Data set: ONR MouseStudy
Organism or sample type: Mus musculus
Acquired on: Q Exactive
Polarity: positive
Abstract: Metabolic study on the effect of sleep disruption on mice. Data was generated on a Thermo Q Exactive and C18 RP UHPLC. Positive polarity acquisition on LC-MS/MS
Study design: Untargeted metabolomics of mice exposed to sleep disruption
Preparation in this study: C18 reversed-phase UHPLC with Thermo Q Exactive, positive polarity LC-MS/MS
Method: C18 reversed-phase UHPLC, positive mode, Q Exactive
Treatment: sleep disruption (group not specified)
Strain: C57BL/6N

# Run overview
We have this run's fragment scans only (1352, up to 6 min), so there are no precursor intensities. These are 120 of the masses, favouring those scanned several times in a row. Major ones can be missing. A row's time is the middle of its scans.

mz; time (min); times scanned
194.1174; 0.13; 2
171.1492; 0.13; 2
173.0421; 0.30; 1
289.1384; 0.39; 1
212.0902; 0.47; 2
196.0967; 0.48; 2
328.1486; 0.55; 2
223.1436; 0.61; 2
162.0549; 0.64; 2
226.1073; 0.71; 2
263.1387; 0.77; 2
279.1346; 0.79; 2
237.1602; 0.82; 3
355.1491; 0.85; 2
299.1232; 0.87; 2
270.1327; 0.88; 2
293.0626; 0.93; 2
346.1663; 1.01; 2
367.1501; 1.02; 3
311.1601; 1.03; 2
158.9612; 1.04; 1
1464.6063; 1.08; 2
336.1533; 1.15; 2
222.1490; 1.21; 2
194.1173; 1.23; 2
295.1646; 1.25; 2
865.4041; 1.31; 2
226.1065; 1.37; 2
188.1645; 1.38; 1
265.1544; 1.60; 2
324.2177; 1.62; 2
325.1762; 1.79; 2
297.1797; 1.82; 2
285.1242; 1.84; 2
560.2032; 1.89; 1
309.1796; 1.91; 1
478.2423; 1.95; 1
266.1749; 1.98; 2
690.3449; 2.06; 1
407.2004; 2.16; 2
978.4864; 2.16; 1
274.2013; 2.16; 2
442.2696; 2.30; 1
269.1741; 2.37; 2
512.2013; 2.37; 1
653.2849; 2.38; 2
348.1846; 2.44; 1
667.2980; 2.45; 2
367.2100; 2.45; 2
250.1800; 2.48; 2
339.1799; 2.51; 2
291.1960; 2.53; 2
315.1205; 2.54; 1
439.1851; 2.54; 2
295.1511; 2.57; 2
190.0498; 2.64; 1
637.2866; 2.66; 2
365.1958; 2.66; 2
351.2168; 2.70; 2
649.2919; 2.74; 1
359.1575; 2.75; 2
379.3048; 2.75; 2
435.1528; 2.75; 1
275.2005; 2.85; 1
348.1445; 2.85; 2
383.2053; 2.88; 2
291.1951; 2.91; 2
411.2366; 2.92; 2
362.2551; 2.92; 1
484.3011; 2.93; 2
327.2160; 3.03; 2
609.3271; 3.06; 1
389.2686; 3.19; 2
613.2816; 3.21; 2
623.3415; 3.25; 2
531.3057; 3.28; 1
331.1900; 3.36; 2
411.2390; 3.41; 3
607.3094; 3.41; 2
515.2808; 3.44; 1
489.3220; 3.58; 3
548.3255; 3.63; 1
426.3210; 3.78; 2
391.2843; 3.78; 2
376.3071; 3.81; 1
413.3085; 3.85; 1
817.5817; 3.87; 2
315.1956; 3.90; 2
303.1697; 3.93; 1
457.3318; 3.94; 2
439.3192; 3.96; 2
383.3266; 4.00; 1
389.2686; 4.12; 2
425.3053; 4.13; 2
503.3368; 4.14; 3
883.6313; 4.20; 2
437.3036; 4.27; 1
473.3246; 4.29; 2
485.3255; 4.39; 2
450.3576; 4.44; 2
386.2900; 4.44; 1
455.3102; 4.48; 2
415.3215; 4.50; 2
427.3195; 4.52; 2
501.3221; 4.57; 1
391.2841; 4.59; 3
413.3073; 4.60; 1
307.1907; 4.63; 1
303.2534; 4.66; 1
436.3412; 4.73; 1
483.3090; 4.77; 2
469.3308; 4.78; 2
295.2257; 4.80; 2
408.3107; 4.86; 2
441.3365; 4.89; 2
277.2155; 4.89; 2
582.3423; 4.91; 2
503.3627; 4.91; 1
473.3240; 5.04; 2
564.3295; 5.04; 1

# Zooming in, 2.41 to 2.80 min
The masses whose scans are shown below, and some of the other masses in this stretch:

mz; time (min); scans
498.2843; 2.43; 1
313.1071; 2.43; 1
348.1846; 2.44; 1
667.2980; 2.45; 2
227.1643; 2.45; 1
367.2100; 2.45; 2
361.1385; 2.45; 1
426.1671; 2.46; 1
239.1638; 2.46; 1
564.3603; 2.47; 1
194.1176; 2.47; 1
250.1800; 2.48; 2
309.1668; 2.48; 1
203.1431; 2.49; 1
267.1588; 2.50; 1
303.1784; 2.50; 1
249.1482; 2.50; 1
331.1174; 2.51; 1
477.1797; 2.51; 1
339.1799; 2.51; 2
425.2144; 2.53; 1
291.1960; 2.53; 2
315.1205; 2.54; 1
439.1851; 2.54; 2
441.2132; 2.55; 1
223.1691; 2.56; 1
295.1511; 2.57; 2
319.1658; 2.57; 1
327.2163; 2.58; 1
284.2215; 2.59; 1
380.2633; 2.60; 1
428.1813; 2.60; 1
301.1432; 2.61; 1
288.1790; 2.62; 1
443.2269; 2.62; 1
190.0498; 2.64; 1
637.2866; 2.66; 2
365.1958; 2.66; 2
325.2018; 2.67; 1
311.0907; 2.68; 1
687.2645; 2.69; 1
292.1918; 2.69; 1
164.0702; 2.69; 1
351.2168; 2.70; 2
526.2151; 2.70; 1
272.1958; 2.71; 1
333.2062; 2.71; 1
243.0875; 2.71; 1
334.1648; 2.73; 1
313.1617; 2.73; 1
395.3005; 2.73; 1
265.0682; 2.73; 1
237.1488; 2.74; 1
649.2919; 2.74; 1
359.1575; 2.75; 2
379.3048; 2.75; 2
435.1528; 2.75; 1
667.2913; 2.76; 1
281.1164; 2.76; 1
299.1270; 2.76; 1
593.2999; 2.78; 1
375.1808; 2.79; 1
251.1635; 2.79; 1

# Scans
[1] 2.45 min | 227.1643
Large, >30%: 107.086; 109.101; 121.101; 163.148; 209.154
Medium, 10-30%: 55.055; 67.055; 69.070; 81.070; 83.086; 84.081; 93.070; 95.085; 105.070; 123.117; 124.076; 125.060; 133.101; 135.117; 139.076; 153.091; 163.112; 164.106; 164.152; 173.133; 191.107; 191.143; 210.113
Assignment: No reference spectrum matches. Formula: undetermined. Losses from the precursor: H2O to 209.154, 2 H2O to 191.143, 3 H2O to 173.133, CH2O2 + H2O to 163.148. Fragments with one fitting formula: 163.148 C12H19+, 135.117 C10H15+, 123.117 C9H15+, 109.101 C8H13+, 107.086 C8H11+, 95.085 C7H11+, 93.070 C7H9+, 83.086 C6H11+, 81.070 C6H9+, 69.070 C5H9+, 67.055 C5H7+, 55.055 C4H7+.

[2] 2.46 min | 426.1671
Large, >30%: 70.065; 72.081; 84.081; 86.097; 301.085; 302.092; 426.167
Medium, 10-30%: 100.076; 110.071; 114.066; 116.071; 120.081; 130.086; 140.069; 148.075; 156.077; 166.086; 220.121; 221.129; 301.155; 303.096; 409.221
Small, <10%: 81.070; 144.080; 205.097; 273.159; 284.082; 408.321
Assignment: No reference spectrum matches. Formula: undetermined. Fragments with one fitting formula: 144.080 C10H10N+, 130.086 C6H12NO2+, 120.081 C8H10N+, 116.071 C5H10NO2+, 86.097 C5H12N+, 84.081 C5H10N+, 81.070 C6H9+, 72.081 C4H10N+, 70.065 C4H8N+.

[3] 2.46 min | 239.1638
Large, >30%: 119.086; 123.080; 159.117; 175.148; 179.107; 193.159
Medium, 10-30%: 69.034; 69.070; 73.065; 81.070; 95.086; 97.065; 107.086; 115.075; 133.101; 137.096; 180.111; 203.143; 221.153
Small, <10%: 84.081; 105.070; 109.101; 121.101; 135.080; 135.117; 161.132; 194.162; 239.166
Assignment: C14H23O3+; most likely C14H22O3 as [M+H]+. No structure assigned.
Peak assignments: 69.034 C4H5O+ (C10H18O2 lost); 69.070 C5H9+ (C9H14O3 lost); 73.065 C4H9O+ (C10H14O2 lost); 81.070 C6H9+ (C8H14O3 lost); 95.086 C7H11+ (C7H12O3 lost); 97.065 C6H9O+ (C8H14O2 lost); 105.070 C8H9+ (C6H14O3 lost); 107.086 C8H11+ (C6H12O3 lost); 109.101 C8H13+ (C6H10O3 lost); 115.075 C6H11O2+ (C8H12O lost); 119.086 C9H11+ (C5H12O3 lost); 123.080 C8H11O+ (C6H12O2 lost); 135.080 C9H11O+ (C5H12O2 lost); 135.117 C10H15+ (C4H8O3 lost); 137.096 C9H13O+ (C5H10O2 lost); 159.117 C12H15+; 161.132 C12H17+ (C2H6O3 lost); 175.148 C13H19+ (CH2O2 + H2O lost); 179.107 C11H15O2+ (C3H8O lost); 193.159 C13H21O+ (CH2O2 lost); 203.143 C14H19O+ (2 H2O lost); 221.153 C14H21O2+ (H2O lost); 239.166 C14H23O3+ precursor

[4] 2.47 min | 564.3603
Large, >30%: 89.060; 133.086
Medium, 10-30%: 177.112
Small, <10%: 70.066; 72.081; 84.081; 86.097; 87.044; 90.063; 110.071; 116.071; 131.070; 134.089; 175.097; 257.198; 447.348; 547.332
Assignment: Ion formula C24H54NO13+; adduct and structure open. Class: Organooxygen compounds.
Peak assignments: 87.044 C4H7O2+; 89.060 C4H9O2+; 177.112 C8H17O4+

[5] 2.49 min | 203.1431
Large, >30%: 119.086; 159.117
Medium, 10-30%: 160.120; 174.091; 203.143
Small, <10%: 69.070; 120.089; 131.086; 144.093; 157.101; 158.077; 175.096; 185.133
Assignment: Elutes with scan 3, and the two masses fit one molecule, C14H22O3, as [M+H]+ there and [M+H-2H2O]+ here. So this ion is probably C14H19O+.
Peak assignments: 119.086 C9H11+ (C5H8O lost); 159.117 C12H15+ (C2H4O lost); 203.143 C14H19O+ precursor

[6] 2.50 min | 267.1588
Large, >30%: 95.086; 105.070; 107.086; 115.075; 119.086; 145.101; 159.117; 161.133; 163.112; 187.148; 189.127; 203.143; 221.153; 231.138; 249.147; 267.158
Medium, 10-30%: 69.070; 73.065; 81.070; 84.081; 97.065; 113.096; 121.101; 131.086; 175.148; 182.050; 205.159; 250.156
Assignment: Level 4: C15H23O4+.
Peak assignments: 69.070 C5H9+ (C10H14O4 lost); 73.065 C4H9O+ (C11H14O3 lost); 81.070 C6H9+ (C9H14O4 lost); 95.086 C7H11+ (C8H12O4 lost); 97.065 C6H9O+ (C9H14O3 lost); 105.070 C8H9+ (C7H14O4 lost); 107.086 C8H11+ (C7H12O4 lost); 113.096 C7H13O+ (C8H10O3 lost); 115.075 C6H11O2+ (C9H12O2 lost); 119.086 C9H11+ (C6H12O4 lost); 131.086 C10H11+ (C5H12O4 lost); 145.101 C11H13+ (C4H10O4 lost); 159.117 C12H15+ (C3H8O4 lost); 161.133 C12H17+ (C3H6O4 lost); 163.112 C11H15O+ (C4H8O3 lost); 175.148 C13H19+ (C2H4O4 lost); 187.148 C14H19+ (CH4O4 lost); 189.127 C13H17O+ (C2H6O3 lost); 203.143 C14H19O+ (CH2O2 + H2O lost); 205.159 C14H21O+ (CH2O3 lost); 221.153 C14H21O2+ (CH2O2 lost); 231.138 C15H19O2+ (2 H2O lost); 249.147 C15H21O3+ (H2O lost); 250.156 C15H22O3+•; 267.158 C15H23O4+ precursor

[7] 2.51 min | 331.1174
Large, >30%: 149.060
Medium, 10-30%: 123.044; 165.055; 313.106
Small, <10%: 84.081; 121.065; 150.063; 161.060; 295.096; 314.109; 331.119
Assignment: C18H19O6+; most likely C18H18O6 as [M+H]+. No structure assigned. Class: Furanoid lignans.
Structure candidates for C18H18O6 [M+H]+, most likely first: 3,4-bis[(3,4-dihydroxyphenyl)methyl]oxolan-2-one, O=C1OCC(Cc2ccc(O)c(O)c2)C1Cc1ccc(O)c(O)c1: 0.13; O=C1OCC(Cc2cc(O)cc(O)c2)C1Cc1cc(O)cc(O)c1 (in silico): 0.06; other: 0.81
Peak assignments: 123.044 C7H7O2+; 149.060 C9H9O2+ (C9H10O4 lost); 161.060 C10H9O2+ (C8H10O4 lost); 165.055 C9H9O3+ (C9H10O3 lost); 295.096 C18H15O4+ (2 H2O lost); 313.106 C18H17O5+ (H2O lost); 331.119 C18H19O6+ precursor

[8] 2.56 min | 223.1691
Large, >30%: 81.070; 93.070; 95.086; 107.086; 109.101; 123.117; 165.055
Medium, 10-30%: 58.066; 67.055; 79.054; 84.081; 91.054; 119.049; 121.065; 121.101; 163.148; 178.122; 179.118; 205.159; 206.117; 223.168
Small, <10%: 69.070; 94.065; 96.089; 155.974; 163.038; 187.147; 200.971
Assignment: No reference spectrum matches. Formula: undetermined. Losses from the precursor: H2O to 205.159, C2H4O2 to 163.148. Fragments with one fitting formula: 163.148 C12H19+, 123.117 C9H15+, 109.101 C8H13+, 107.086 C8H11+, 95.086 C7H11+, 93.070 C7H9+, 91.054 C7H7+, 81.070 C6H9+, 79.054 C6H7+, 69.070 C5H9+, 67.055 C5H7+, 58.066 C3H8N+.

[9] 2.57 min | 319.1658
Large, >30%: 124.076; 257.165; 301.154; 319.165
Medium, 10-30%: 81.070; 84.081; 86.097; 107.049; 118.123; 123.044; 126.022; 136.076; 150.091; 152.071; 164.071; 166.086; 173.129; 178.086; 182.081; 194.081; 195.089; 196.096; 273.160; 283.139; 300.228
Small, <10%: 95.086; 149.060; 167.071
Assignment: C17H23N2O4+; most likely C17H22N2O4 as [M+H]+. No structure assigned.
Peak assignments: 81.070 C6H9+; 84.081 C5H10N+; 86.097 C5H12N+; 95.086 C7H11+; 107.049 C7H7O+; 118.123 C6H16NO+; 123.044 C7H7O2+ (C10H16N2O2 lost); 124.076 C7H10NO+ (C10H13NO3 lost); 136.076 C8H10NO+ (C9H13NO3 lost); 149.060 C9H9O2+ (C8H14N2O2 lost); 150.091 C9H12NO+ (C8H11NO3 lost); 152.071 C8H10NO2+ (C9H13NO2 lost); 164.071 C9H10NO2+ (C8H13NO2 lost); 166.086 C9H12NO2+ (C8H11NO2 lost); 167.071 C9H11O3+ (C8H12N2O lost); 173.129 C8H17N2O2+ (C9H6O2 lost); 178.086 C10H12NO2+ (C7H11NO2 lost); 182.081 C9H12NO3+ (C8H11NO lost); 194.081 C10H12NO3+ (C7H11NO lost); 195.089 C10H13NO3+•; 196.096 C10H14NO3+ (C7H9NO lost); 257.165 C16H21N2O+ (CH2O3 lost); 273.160 C16H21N2O2+ (CH2O2 lost); 301.154 C17H21N2O3+ (H2O lost); 319.165 C17H23N2O4+ precursor

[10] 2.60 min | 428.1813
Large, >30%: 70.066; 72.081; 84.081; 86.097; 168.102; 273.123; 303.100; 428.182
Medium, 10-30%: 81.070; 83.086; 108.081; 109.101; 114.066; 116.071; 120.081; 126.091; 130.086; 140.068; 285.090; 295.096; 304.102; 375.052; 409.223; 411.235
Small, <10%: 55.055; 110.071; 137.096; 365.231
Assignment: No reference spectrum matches. Formula candidates: C22H26N3O6+ 0.33. Fragments with one fitting formula: 120.081 C8H10N+, 116.071 C5H10NO2+, 110.071 C5H8N3+, 109.101 C8H13+, 108.081 C7H10N+, 86.097 C5H12N+, 84.081 C5H10N+, 83.086 C6H11+, 81.070 C6H9+, 72.081 C4H10N+, 70.066 C4H8N+, 55.055 C4H7+.

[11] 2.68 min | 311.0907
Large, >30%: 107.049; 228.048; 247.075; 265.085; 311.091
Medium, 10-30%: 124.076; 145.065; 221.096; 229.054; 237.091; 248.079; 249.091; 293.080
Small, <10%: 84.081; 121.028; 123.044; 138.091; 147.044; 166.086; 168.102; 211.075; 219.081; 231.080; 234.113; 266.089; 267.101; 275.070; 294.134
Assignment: Ion formula C18H15O5+; adduct and structure open.
Peak assignments: 107.049 C7H7O+; 121.028 C7H5O2+ (C11H10O3 lost); 123.044 C7H7O2+ (C11H8O3 lost); 145.065 C10H9O+ (C8H6O4 lost); 147.044 C9H7O2+ (C9H8O3 lost); 211.075 C14H11O2+ (C4H4O3 lost); 219.081 C16H11O+ (C2H4O4 lost); 221.096 C16H13O+ (C2H2O4 lost); 231.080 C17H11O+ (CH4O4 lost); 237.091 C16H13O2+ (C2H2O3 lost); 247.075 C17H11O2+ (CH2O2 + H2O lost); 249.091 C17H13O2+ (CH2O3 lost); 265.085 C17H13O3+ (CH2O2 lost); 267.101 C17H15O3+ (CO2 lost); 293.080 C18H13O4+ (H2O lost); 311.091 C18H15O5+ precursor

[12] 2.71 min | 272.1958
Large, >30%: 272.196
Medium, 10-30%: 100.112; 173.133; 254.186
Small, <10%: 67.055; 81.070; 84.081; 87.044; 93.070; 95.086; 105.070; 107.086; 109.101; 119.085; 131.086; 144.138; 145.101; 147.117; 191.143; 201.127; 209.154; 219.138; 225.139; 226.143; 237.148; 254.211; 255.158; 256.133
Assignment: Ion formula probably C13H26N3O3+. A better scan would help confirm this.
Peak assignments: 67.055 C5H7+; 81.070 C6H9+ (C7H17N3O3 lost); 84.081 C5H10N+ (C8H16N2O3 lost); 87.044 C4H7O2+ (C9H19N3O lost); 93.070 C7H9+ (C6H17N3O3 lost); 95.086 C7H11+ (C6H15N3O3 lost); 100.112 C6H14N+ (C7H12N2O3 lost); 105.070 C8H9+; 107.086 C8H11+ (C5H15N3O3 lost); 109.101 C8H13+ (C5H13N3O3 lost); 119.085 C9H11+; 131.086 C10H11+; 144.138 C8H18NO+ (C5H8N2O2 lost); 145.101 C11H13+; 147.117 C11H15+; 226.143 C12H20NO3+ (CH6N2 lost); 254.186 C13H24N3O2+ (H2O lost); 272.196 C13H26N3O3+ precursor

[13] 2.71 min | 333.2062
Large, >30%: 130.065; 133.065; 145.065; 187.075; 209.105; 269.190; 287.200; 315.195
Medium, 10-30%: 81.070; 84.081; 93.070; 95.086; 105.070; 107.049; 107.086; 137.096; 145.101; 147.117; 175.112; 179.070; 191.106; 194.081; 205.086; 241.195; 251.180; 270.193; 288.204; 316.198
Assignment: Level 4: C20H29O4+.
Peak assignments: 81.070 C6H9+; 93.070 C7H9+; 95.086 C7H11+; 105.070 C8H9+; 107.049 C7H7O+; 107.086 C8H11+; 133.065 C9H9O+; 137.096 C9H13O+ (C11H16O3 lost); 145.065 C10H9O+ (C10H20O3 lost); 145.101 C11H13+ (C9H16O4 lost); 147.117 C11H15+ (C9H14O4 lost); 175.112 C12H15O+ (C8H14O3 lost); 179.070 C10H11O3+ (C10H18O lost); 187.075 C12H11O2+ (C8H18O2 lost); 191.106 C12H15O2+ (C8H14O2 lost); 205.086 C12H13O3+ (C8H16O lost); 241.195 C18H25+ (C2H4O4 lost); 251.180 C19H23+; 269.190 C19H25O+ (CH2O2 + H2O lost); 287.200 C19H27O2+ (CH2O2 lost); 315.195 C20H27O3+ (H2O lost)

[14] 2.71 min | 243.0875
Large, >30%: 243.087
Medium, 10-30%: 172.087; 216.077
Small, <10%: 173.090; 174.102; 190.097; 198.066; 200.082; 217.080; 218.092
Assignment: [M+H]+, C12H10N4O2, O=c1[nH]c(=O)c2nc3cc(C)c(C)cc3nc2[nH]1, lumichrome [level 2] A positional isomer or stereoisomer could give the same spectrum. (Pteridines and derivatives).
Peak assignments: 172.087 C10H10N3+ (C2HNO2 lost); 198.066 C11H8N3O+ (CH3NO lost); 200.082 C11H10N3O+ (HNCO lost); 216.077 C11H10N3O2+ (HCN lost); 243.087 C12H11N4O2+ precursor

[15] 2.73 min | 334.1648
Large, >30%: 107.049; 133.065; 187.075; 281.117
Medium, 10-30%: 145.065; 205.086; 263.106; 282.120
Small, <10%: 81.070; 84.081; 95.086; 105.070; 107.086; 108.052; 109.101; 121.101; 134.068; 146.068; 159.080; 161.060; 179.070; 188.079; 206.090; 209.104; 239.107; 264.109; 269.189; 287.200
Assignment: C18H24NO5+; most likely C18H20O5 as [M+NH4]+. No structure assigned.
Peak assignments: 107.049 C7H7O+; 133.065 C9H9O+; 145.065 C10H9O+ (C8H15NO4 lost); 161.060 C10H9O2+ (C8H15NO3 lost); 179.070 C10H11O3+ (C8H13NO2 lost); 187.075 C12H11O2+ (C6H13NO3 lost); 205.086 C12H13O3+ (C6H11NO2 lost); 239.107 C16H15O2+; 263.106 C18H15O2+; 281.117 C18H17O3+ (2 H2O + NH3 lost)

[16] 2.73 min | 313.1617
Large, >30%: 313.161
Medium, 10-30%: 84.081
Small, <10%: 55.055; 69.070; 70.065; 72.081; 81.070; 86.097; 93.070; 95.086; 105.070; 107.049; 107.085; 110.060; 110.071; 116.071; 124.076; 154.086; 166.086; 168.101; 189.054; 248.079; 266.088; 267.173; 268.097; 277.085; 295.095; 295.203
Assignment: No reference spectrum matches. Formula: undetermined. Fragments with one fitting formula: 116.071 C5H10NO2+, 107.085 C8H11+, 107.049 C7H7O+, 105.070 C8H9+, 95.086 C7H11+, 93.070 C7H9+, 86.097 C5H12N+, 84.081 C5H10N+, 81.070 C6H9+, 72.081 C4H10N+, 70.065 C4H8N+, 69.070 C5H9+, 55.055 C4H7+.

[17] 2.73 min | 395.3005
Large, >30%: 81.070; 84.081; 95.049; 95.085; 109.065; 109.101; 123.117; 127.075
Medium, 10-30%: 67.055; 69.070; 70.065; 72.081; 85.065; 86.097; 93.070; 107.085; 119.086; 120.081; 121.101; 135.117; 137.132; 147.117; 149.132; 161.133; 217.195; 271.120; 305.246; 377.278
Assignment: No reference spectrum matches. Formula: undetermined. Fragments with one fitting formula: 161.133 C12H17+, 149.132 C11H17+, 147.117 C11H15+, 137.132 C10H17+, 135.117 C10H15+, 123.117 C9H15+, 120.081 C8H10N+, 119.086 C9H11+, 109.101 C8H13+, 107.085 C8H11+, 95.085 C7H11+, 93.070 C7H9+, 86.097 C5H12N+, 84.081 C5H10N+, 81.070 C6H9+, 72.081 C4H10N+, 70.065 C4H8N+, 69.070 C5H9+, 67.055 C5H7+.

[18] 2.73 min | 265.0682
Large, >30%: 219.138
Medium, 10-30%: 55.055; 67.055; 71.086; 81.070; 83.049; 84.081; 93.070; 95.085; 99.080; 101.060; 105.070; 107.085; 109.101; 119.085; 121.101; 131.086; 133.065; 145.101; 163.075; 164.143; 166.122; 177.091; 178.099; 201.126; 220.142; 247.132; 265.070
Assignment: Comes out with scan 14, and the two masses fit one molecule, C12H10N4O2, as [M+H]+ there and [M+Na]+ here. From this scan alone: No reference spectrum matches. Formula: undetermined. Fragments with one fitting formula: 109.101 C8H13+, 107.085 C8H11+, 105.070 C8H9+, 95.085 C7H11+, 93.070 C7H9+, 84.081 C5H10N+, 81.070 C6H9+, 71.086 C5H11+, 67.055 C5H7+, 55.055 C4H7+.

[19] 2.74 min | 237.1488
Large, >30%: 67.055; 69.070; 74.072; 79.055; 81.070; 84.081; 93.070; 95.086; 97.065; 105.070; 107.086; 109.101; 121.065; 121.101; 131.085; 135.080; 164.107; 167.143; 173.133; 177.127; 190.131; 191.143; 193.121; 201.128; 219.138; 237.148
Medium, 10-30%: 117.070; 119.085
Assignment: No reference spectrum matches. Formula: undetermined. Losses from the precursor: H2O to 219.138, 2 H2O to 201.128, CH2O2 to 191.143, CH2O2 + H2O to 173.133. Fragments with one fitting formula: 173.133 C13H17+, 167.143 C11H19O+, 131.085 C10H11+, 119.085 C9H11+, 117.070 C9H9+, 109.101 C8H13+, 107.086 C8H11+, 105.070 C8H9+, 95.086 C7H11+, 93.070 C7H9+, 84.081 C5H10N+, 81.070 C6H9+, 79.055 C6H7+, 74.072 C2H8N3+, 69.070 C5H9+, 67.055 C5H7+.

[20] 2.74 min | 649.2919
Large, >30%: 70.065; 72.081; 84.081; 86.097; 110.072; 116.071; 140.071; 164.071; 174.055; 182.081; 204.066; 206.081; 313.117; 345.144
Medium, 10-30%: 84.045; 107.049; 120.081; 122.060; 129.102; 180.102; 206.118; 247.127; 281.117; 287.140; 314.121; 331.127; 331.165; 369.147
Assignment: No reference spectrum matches. Formula: undetermined. Fragments with one fitting formula: 120.081 C8H10N+, 116.071 C5H10NO2+, 86.097 C5H12N+, 84.081 C5H10N+, 84.045 C4H6NO+, 72.081 C4H10N+, 70.065 C4H8N+.

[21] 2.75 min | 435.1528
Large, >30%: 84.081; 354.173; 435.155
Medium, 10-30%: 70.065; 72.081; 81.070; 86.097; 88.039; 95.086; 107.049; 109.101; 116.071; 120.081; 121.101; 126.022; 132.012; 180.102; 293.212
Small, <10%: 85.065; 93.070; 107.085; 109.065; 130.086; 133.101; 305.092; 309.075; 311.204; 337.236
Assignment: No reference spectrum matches. Formula: undetermined. Fragments with one fitting formula: 120.081 C8H10N+, 116.071 C5H10NO2+, 109.101 C8H13+, 107.085 C8H11+, 95.086 C7H11+, 93.070 C7H9+, 88.039 C3H6NO2+, 86.097 C5H12N+, 84.081 C5H10N+, 81.070 C6H9+, 72.081 C4H10N+, 70.065 C4H8N+.

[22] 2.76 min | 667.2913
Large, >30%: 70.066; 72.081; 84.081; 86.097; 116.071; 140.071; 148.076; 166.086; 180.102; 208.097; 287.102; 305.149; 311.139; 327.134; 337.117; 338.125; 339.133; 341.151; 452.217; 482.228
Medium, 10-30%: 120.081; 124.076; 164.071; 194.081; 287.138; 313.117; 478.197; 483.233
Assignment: C34H43N4O10+; most likely C34H42N4O10 as [M+H]+. No structure assigned.
Structure candidates for C34H42N4O10 [M+H]+, most likely first: Cc1c(C=O)[nH]c(Cc2[nH]c3c(c2C)C(=O)C(C(=O)O)C3c2[nH]c(CC3NC(=O)C(C(O)CO)C3C)c(C)c2CCC(=O)O)c1CCO (in silico): 0.12; COC(=O)C1C(=O)C2=C(C)C(CC3NC(=O)C(C)=C3CCO)=NC2C1c1[nH]c(CC2NC(=O)C(C(O)CO)=C2C)c(C)c1CCC(=O)O: 0.04; other: 0.84
Peak assignments: 70.066 C4H8N+; 72.081 C4H10N+; 84.081 C5H10N+; 86.097 C5H12N+; 116.071 C5H10NO2+; 120.081 C8H10N+; 124.076 C7H10NO+; 140.071 C7H10NO2+; 148.076 C9H10NO+; 164.071 C9H10NO2+; 166.086 C9H12NO2+; 180.102 C10H14NO2+; 194.081 C10H12NO3+; 208.097 C11H14NO3+; 287.102 C15H15N2O4+; 287.138 C16H19N2O3+; 305.149 C16H21N2O4+; 311.139 C18H19N2O3+; 313.117 C17H17N2O4+; 327.134 C18H19N2O4+; 337.117 C19H17N2O4+; 339.133 C19H19N2O4+; 341.151 C19H21N2O4+; 452.217 C25H30N3O5+; 478.197 C26H28N3O6+ (C8H15NO4 lost); 482.228 C26H32N3O6+ (C8H11NO4 lost)

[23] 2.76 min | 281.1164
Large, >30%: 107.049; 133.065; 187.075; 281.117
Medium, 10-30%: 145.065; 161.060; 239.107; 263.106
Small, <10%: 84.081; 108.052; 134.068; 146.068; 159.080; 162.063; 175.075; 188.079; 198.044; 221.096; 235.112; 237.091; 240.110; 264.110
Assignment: Appears at about the same time as scan 15, and the two masses fit one molecule, C18H20O5, as [M+NH4]+ there and [M+H-2H2O]+ here. So this ion is probably C18H17O3+.
Structure candidates, most likely first: Enterolactone, O=C1OCC(Cc2cccc(O)c2)C1Cc1cccc(O)c1 as [M+H-H2O]+: 0.24; O=CC(=Cc1ccc(O)cc1)CC=Cc1ccc(O)cc1 as [M+H]+: 0.09; other: 0.67
Peak assignments: 107.049 C7H7O+ (C11H10O2 lost); 133.065 C9H9O+ (C9H8O2 lost); 145.065 C10H9O+ (C8H8O2 lost); 159.080 C11H11O+ (C7H6O2 lost); 161.060 C10H9O2+ (C8H8O lost); 187.075 C12H11O2+ (C6H6O lost); 239.107 C16H15O2+ (C2H2O lost); 263.106 C18H15O2+ (H2O lost); 281.117 C18H17O3+ precursor

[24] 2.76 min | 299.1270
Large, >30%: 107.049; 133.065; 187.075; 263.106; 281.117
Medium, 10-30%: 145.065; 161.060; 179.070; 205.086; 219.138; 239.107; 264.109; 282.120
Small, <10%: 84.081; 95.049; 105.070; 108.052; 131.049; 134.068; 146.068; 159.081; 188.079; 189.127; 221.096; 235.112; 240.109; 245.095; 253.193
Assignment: Elutes with scan 15, and the two masses fit one molecule, C18H20O5, as [M+NH4]+ there and [M+H-H2O]+ here. Without that clue: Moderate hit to Enterolactone, O=C1OCC(Cc2cccc(O)c2)C1Cc1cccc(O)c1; C18H18O4 as [M+H]+. The formula is firmer than the structure. Class: Lignans, neolignans and related compounds > Furanoid lignans.
Peak assignments: 107.049 C7H7O+ (C11H12O3 lost); 133.065 C9H9O+ (C9H10O3 lost); 145.065 C10H9O+ (C8H10O3 lost); 159.081 C11H11O+ (C7H8O3 lost); 161.060 C10H9O2+ (C8H10O2 lost); 179.070 C10H11O3+ (C8H8O lost); 187.075 C12H11O2+ (C6H8O2 lost); 205.086 C12H13O3+ (C6H6O lost); 235.112 C17H15O+ (CH2O2 + H2O lost); 239.107 C16H15O2+ (C2H4O2 lost); 263.106 C18H15O2+ (2 H2O lost); 281.117 C18H17O3+ (H2O lost)

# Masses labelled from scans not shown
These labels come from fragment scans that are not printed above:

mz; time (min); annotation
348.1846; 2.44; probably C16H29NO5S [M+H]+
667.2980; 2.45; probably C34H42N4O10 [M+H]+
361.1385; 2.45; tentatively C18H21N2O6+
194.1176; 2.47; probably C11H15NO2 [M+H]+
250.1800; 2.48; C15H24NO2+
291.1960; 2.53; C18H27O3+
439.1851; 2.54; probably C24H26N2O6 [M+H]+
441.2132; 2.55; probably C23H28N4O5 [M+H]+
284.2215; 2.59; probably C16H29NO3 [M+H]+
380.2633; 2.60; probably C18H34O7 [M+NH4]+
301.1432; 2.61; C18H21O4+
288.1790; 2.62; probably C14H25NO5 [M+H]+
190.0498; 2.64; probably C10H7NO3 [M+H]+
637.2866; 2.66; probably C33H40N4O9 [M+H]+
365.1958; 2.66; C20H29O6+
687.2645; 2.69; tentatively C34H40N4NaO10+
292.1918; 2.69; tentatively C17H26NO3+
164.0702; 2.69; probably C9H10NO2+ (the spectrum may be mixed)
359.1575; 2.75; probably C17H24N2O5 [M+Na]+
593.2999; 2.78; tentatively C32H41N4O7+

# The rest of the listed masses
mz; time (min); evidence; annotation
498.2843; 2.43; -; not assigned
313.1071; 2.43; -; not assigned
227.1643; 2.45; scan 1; not assigned
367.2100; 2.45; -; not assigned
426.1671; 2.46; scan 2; not assigned
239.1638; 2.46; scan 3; probably C14H22O3 [M+H]+
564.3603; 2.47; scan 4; C24H54NO13+
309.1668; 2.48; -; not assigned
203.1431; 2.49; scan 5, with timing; probably [M+H-2H2O]+ of the molecule that gives 239.1638 (C14H22O3)
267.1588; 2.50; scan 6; C15H23O4+
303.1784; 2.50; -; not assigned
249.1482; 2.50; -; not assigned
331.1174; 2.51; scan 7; probably C18H18O6 [M+H]+
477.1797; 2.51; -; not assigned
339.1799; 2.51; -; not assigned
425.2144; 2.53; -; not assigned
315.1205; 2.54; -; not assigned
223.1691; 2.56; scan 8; not assigned
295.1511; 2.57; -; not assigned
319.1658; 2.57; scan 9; probably C17H22N2O4 [M+H]+
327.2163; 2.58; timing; probably [M+H-2H2O]+ of the molecule that gives 380.2633 (C18H34O7)
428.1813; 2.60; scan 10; not assigned
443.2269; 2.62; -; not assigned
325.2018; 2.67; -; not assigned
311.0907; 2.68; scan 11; C18H15O5+
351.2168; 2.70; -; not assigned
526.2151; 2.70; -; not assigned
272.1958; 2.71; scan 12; tentatively C13H26N3O3+
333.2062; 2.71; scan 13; C20H29O4+
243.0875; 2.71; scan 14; putatively lumichrome, C12H10N4O2 [M+H]+
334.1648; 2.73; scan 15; probably C18H20O5 [M+NH4]+
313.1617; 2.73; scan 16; not assigned
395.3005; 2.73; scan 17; not assigned
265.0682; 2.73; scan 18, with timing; probably [M+Na]+ of the molecule that gives 243.0875 (putatively lumichrome)
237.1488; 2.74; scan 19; not assigned
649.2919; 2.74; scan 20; not assigned
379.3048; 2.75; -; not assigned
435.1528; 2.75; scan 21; not assigned
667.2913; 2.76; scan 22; probably C34H42N4O10 [M+H]+
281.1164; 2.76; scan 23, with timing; probably [M+H-H2O]+ of the molecule that gives 299.1270 (tentatively Enterolactone or an isomer)
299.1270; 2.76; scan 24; tentatively Enterolactone or an isomer, C18H18O4 [M+H]+
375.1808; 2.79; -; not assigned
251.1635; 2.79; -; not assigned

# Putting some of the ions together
- At 2.46 min, 2 masses probably come from one molecule, C14H22O3: 239.1638 [M+H]+ and 203.1431 [M+H-2H2O]+.
- At 2.60 min, 2 masses probably come from one molecule, C18H34O7: 380.2633 [M+NH4]+ and 327.2163 [M+H-2H2O]+.
- At 2.71 min, 2 masses probably come from one molecule, putatively lumichrome (C12H10N4O2): 243.0875 [M+H]+ and 265.0682 [M+Na]+.
- At 2.76 min, 2 masses probably come from one molecule, tentatively Enterolactone or an isomer (C18H18O4): 299.1270 [M+H]+ and 281.1164 [M+H-H2O]+.